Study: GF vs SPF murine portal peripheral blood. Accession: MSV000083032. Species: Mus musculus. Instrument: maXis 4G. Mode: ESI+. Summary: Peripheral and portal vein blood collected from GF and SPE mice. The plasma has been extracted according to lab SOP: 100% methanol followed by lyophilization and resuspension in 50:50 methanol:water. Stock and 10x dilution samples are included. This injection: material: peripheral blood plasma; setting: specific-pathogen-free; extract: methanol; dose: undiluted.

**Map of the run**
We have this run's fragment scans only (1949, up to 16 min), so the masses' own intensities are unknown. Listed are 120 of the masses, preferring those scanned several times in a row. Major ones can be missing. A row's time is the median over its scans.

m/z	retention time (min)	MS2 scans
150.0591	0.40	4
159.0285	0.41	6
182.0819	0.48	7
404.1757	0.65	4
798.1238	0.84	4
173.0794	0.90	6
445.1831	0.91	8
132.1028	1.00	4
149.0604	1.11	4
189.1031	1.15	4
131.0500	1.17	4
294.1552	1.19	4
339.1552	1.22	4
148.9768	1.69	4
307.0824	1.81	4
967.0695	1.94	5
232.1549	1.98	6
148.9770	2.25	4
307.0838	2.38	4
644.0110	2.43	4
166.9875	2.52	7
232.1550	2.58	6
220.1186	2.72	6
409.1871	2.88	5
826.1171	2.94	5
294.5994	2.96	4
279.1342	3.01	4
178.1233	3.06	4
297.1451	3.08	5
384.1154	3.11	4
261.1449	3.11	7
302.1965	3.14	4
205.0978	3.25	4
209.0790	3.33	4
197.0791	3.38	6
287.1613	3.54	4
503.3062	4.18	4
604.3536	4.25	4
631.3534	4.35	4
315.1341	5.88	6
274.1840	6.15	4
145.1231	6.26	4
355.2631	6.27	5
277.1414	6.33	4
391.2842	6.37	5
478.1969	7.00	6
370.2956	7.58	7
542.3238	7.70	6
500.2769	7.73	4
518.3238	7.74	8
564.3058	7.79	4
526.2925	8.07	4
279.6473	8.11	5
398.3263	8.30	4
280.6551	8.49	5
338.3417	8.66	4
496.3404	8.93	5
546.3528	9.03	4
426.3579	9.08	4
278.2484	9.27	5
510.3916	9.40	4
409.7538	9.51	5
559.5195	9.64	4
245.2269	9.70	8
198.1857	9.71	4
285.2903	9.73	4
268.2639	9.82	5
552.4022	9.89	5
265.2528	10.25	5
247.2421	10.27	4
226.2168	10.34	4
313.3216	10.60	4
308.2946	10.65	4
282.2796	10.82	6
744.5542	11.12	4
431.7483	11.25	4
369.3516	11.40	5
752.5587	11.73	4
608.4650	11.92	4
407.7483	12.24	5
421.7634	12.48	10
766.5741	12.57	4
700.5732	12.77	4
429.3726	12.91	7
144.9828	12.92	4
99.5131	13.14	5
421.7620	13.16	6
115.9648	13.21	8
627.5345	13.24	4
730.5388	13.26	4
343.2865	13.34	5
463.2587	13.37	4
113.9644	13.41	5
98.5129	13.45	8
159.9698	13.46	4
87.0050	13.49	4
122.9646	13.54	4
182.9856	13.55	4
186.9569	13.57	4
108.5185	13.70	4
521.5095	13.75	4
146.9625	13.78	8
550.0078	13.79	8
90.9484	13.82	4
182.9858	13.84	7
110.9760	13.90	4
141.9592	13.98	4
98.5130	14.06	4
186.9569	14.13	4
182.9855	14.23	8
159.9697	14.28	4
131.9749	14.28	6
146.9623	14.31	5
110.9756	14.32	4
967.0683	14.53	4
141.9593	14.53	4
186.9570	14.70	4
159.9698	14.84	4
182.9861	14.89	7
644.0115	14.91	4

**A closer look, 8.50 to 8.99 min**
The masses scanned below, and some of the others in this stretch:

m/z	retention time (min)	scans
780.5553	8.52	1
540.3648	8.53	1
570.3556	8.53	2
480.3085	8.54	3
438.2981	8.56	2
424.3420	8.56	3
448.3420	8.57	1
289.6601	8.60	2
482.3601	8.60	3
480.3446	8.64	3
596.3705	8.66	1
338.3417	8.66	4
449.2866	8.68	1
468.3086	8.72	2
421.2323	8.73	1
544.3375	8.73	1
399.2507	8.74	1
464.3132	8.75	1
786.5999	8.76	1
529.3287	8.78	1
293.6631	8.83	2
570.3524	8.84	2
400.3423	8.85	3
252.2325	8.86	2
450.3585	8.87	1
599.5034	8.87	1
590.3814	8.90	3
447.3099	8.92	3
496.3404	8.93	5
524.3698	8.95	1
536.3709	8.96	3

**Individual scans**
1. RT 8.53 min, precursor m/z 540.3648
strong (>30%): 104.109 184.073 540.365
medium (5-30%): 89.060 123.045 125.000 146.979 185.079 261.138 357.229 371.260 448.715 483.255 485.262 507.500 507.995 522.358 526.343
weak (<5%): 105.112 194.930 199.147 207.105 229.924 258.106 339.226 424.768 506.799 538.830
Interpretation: By mass alone: 123.045 C7H7O2+, 89.060 C4H9O2+. Formula: undetermined. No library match.

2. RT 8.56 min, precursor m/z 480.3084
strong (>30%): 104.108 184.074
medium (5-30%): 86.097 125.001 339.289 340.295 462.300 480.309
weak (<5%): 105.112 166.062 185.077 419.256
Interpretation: Ion formula C23H47NO7P+; adduct and structure open. (p = 1.00).
Annotated peaks:
- 480.309 C23H47NO7P+ (precursor)
- 462.300 C23H45NO6P+ (H2O lost)
- 184.074 C5H15NO4P+
- 125.001 C2H6O4P+
- 104.108 C5H14NO+
- 86.097 C5H12N+

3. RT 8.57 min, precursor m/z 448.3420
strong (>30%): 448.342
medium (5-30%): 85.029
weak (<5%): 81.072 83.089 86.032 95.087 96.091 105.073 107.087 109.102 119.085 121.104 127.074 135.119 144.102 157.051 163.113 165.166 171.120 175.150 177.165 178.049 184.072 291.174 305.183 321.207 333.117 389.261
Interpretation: Ion formula C27H46NO4+; adduct and structure open. (p = 0.99).
Annotated peaks:
- 448.342 C27H46NO4+ (precursor)
- 321.207 C19H29O4+
- 177.165 C13H21+
- 175.150 C13H19+
- 163.113 C11H15O+
- 157.051 C7H9O4+
- 144.102 C7H14NO2+
- 119.085 C9H11+
- 109.102 C8H13+
- 107.087 C8H11+
- 95.087 C7H11+
- 85.029 C4H5O2+

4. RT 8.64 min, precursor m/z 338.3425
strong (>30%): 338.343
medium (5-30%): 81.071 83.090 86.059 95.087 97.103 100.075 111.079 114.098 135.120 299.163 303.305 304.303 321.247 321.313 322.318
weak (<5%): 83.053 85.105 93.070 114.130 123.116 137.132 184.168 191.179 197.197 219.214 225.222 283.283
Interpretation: Ion formula probably C22H44NO+.

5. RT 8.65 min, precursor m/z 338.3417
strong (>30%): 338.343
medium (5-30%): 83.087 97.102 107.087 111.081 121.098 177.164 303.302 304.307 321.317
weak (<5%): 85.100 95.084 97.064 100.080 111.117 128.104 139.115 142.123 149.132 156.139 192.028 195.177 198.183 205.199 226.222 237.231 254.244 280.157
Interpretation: Likely the lipid FA 22:1 amide (C22H43NO, [M+H]+).

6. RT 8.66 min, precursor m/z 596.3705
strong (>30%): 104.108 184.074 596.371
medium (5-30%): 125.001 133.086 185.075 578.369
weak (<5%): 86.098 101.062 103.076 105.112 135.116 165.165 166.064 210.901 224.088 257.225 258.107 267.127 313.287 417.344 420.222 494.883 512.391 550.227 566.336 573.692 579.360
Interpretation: LPC 24:6, C32H54NO7P, [M+H]+; lysophosphatidylcholine by its class-specific fragments.
Annotated peaks:
- 596.371 C32H55NO7P+ (precursor)
- 184.074 C5H15NO4P+
- 166.064 C5H13NO3P+
- 125.001 C2H6O4P+
- 104.108 C5H14NO+

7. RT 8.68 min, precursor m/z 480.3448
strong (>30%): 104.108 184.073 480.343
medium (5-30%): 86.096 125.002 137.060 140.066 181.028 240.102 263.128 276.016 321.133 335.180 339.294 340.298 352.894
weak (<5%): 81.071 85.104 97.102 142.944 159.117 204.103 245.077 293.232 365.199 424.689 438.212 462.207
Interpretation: By mass alone: 97.102 C7H13+, 81.071 C6H9+. Formula: undetermined. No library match.

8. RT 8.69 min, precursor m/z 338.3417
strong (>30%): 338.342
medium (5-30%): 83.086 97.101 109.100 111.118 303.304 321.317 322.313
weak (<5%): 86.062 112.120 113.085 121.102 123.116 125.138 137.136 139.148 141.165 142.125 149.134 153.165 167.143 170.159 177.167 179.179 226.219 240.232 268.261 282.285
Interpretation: Likely the lipid FA 22:1 amide (C22H43NO, [M+H]+). (p = 0.74).
Annotated peaks:
- 338.342 C22H44NO+ (precursor)
- 322.313 C21H40NO+ (CH4 lost)
- 321.317 C22H41O+ (NH3 lost)
- 226.219 C14H28NO+
- 167.143 C11H19O+
- 153.165 C11H21+
- 141.165 C10H21+
- 139.148 C10H19+
- 121.102 C9H13+
- 111.118 C8H15+
- 97.101 C7H13+
- 83.086 C6H11+

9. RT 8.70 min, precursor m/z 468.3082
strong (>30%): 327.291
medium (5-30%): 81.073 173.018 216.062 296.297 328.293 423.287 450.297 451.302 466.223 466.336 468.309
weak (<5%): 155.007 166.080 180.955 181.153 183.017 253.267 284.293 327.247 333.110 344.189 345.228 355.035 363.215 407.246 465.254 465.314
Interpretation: lysophosphatidylethanolamine; LPE 17:0; C22H46NO7P; [M+H]+.
Annotated peaks:
- 468.309 C22H47NO7P+ (precursor)
- 327.291 C20H39O3+
- 296.297 C19H38NO+

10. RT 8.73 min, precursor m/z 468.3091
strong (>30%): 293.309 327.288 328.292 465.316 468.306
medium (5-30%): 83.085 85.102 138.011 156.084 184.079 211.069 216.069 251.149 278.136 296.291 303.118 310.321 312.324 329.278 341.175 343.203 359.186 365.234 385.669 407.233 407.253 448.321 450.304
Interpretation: Ion formula C22H47NO7P+; adduct and structure open.

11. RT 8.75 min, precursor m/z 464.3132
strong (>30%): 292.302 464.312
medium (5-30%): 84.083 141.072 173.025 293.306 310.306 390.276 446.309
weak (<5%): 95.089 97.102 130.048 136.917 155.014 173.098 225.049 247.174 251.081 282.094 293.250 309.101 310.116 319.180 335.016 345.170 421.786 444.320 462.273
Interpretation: By mass alone: 97.102 C7H13+. Formula: undetermined. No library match.

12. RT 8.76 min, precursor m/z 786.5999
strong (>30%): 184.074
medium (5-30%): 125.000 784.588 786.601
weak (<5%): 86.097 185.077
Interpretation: Fragments are those of a phosphatidylcholine. Mass fits PC 36:2, C44H84NO8P, as [M+H]+.
Annotated peaks:
- 786.601 C44H85NO8P+ (precursor)
- 184.074 C5H15NO4P+
- 125.000 C2H6O4P+

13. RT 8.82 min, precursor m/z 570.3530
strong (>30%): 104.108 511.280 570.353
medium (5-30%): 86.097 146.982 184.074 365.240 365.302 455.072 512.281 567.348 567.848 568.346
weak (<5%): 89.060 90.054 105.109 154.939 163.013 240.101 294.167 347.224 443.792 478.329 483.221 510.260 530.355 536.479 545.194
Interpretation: Ion C28H54NNaO7P+, likely [M+Na]+ of C28H54NO7P; structure open. (p = 0.94).
Annotated peaks:
- 511.280 C25H45NaO7P+ (C3H9N lost)
- 163.013 C3H9NaO4P+
- 154.939 CO7P+
- 146.982 C2H5NaO4P+
- 104.108 C5H14NO+
- 86.097 C5H12N+

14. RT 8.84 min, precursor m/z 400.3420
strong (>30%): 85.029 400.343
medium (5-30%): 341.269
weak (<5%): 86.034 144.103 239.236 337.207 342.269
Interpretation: [M+H]+ of CAR 16:0, C23H45NO4 (rule-based lipid annotation).
Annotated peaks:
- 400.343 C23H46NO4+ (precursor)
- 341.269 C20H37O4+ (C3H9N lost)
- 144.103 C7H14NO2+
- 85.029 C4H5O2+

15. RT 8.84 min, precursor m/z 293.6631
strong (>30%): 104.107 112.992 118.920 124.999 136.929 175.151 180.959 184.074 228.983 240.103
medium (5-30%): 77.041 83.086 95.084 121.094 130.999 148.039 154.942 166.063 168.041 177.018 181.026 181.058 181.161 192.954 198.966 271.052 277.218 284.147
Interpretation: By mass alone: 83.086 C6H11+. Formula: undetermined. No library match.

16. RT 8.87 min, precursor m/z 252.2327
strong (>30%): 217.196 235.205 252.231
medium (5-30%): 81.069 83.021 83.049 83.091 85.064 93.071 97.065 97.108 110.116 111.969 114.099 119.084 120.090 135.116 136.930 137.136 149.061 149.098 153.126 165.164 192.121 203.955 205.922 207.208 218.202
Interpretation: Losses from the precursor: H2O + NH3 to 217.196. By mass alone: 165.164 C12H21+. Formula: undetermined. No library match.

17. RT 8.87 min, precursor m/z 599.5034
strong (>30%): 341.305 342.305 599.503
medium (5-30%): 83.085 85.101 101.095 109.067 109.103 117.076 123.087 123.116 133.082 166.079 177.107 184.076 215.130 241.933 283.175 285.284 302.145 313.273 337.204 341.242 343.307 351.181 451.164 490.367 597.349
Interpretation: By mass alone: 85.101 C6H13+, 83.085 C6H11+. Formula: undetermined. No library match.

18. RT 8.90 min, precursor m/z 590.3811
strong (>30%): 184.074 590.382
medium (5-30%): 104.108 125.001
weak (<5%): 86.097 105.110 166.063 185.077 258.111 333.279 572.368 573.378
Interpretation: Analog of LPC 18:2; mass difference +70.0419, +C4H6O. Likely C30H56NO8P, observed as [M+H]+.
Annotated peaks:
- 184.074 C5H15NO4P+
- 166.063 C5H13NO3P+
- 125.001 C2H6O4P+
- 104.108 C5H14NO+
- 86.097 C5H12N+

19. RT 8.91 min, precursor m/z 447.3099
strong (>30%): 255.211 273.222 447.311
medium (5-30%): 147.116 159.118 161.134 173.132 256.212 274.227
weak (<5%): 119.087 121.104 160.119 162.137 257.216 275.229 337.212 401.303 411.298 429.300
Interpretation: Ion formula probably C27H43O5+. This scan alone may not settle the call. (p = 0.81).
Structure candidates for C27H42O5 [M+H]+, most likely first:
- CC1COC2(OC3CC4C5CCC6CC(O)CCC6(C)C5CCC4(C)C3C2C)C(O)C1=O: 0.23
- not listed: 0.77
Annotated peaks:
- 447.311 C27H43O5+ (precursor)
- 429.300 C27H41O4+ (H2O lost)
- 273.222 C19H29O+
- 255.211 C19H27+
- 161.134 C12H17+
- 159.118 C12H15+

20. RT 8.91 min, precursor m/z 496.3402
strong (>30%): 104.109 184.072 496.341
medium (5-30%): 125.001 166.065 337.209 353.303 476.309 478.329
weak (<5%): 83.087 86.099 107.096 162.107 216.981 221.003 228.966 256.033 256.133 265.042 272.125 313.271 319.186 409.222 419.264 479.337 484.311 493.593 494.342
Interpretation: Ion formula C24H51NO7P+; adduct and structure open.

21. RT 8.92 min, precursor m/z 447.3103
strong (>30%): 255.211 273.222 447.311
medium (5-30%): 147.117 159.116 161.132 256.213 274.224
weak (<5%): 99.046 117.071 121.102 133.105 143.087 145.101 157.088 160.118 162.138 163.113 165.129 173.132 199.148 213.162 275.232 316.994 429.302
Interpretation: Ion formula probably C27H43O5+. This scan alone may not settle the call. (p = 0.81).
Structure candidates for C27H42O5 [M+H]+, most likely first:
- CC1COC2(OC3CC4C5CCC6CC(O)CCC6(C)C5CCC4(C)C3C2C)C(O)C1=O: 0.23
- not listed: 0.77
Annotated peaks:
- 447.311 C27H43O5+ (precursor)
- 429.302 C27H41O4+ (H2O lost)
- 273.222 C19H29O+
- 147.117 C11H15+

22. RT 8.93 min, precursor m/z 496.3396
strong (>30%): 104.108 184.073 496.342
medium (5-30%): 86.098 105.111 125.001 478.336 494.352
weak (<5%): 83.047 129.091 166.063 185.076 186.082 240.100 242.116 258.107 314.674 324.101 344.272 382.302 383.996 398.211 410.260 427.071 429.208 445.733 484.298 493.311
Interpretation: LPC 16:0, C24H50NO7P, [M+H]+; lysophosphatidylcholine by its class-specific fragments.
Annotated peaks:
- 496.342 C24H51NO7P+ (precursor)
- 240.100 C8H19NO5P+
- 125.001 C2H6O4P+
- 104.108 C5H14NO+

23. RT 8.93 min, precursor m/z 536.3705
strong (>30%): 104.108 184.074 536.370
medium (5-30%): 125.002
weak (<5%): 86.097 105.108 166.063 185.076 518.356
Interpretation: LPC 19:1, C27H54NO7P, [M+H]+; lysophosphatidylcholine by its class-specific fragments.
Annotated peaks:
- 536.370 C27H55NO7P+ (precursor)
- 184.074 C5H15NO4P+
- 104.108 C5H14NO+

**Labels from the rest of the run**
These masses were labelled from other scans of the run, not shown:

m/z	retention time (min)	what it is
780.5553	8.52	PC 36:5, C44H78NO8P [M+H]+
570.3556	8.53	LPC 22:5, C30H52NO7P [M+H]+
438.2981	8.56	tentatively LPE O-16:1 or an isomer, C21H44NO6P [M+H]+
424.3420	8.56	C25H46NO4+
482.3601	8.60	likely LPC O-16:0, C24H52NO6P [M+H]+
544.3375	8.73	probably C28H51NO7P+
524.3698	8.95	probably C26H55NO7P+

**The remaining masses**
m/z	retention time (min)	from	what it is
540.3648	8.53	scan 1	not assigned
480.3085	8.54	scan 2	C23H47NO7P+
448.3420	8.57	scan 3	C27H46NO4+
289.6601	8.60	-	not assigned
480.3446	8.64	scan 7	not assigned
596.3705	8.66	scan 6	LPC 24:6, C32H54NO7P [M+H]+
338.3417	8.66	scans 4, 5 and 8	likely FA 22:1 amide, C22H43NO [M+H]+, usually a lab contaminant
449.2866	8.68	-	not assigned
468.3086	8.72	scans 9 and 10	LPE 17:0, C22H46NO7P [M+H]+
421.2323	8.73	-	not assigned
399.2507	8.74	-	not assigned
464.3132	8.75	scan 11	not assigned
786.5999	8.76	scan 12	PC 36:2, C44H84NO8P [M+H]+
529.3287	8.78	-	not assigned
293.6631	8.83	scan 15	not assigned
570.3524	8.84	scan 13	probably C28H54NO7P [M+Na]+
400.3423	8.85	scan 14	CAR 16:0, C23H45NO4 [M+H]+
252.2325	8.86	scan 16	not assigned
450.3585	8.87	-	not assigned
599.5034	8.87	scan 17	not assigned
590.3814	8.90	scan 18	probably C30H56NO8P [M+H]+
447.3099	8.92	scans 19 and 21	tentatively C27H43O5+
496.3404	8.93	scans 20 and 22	LPC 16:0, C24H50NO7P [M+H]+
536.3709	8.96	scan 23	LPC 19:1, C27H54NO7P [M+H]+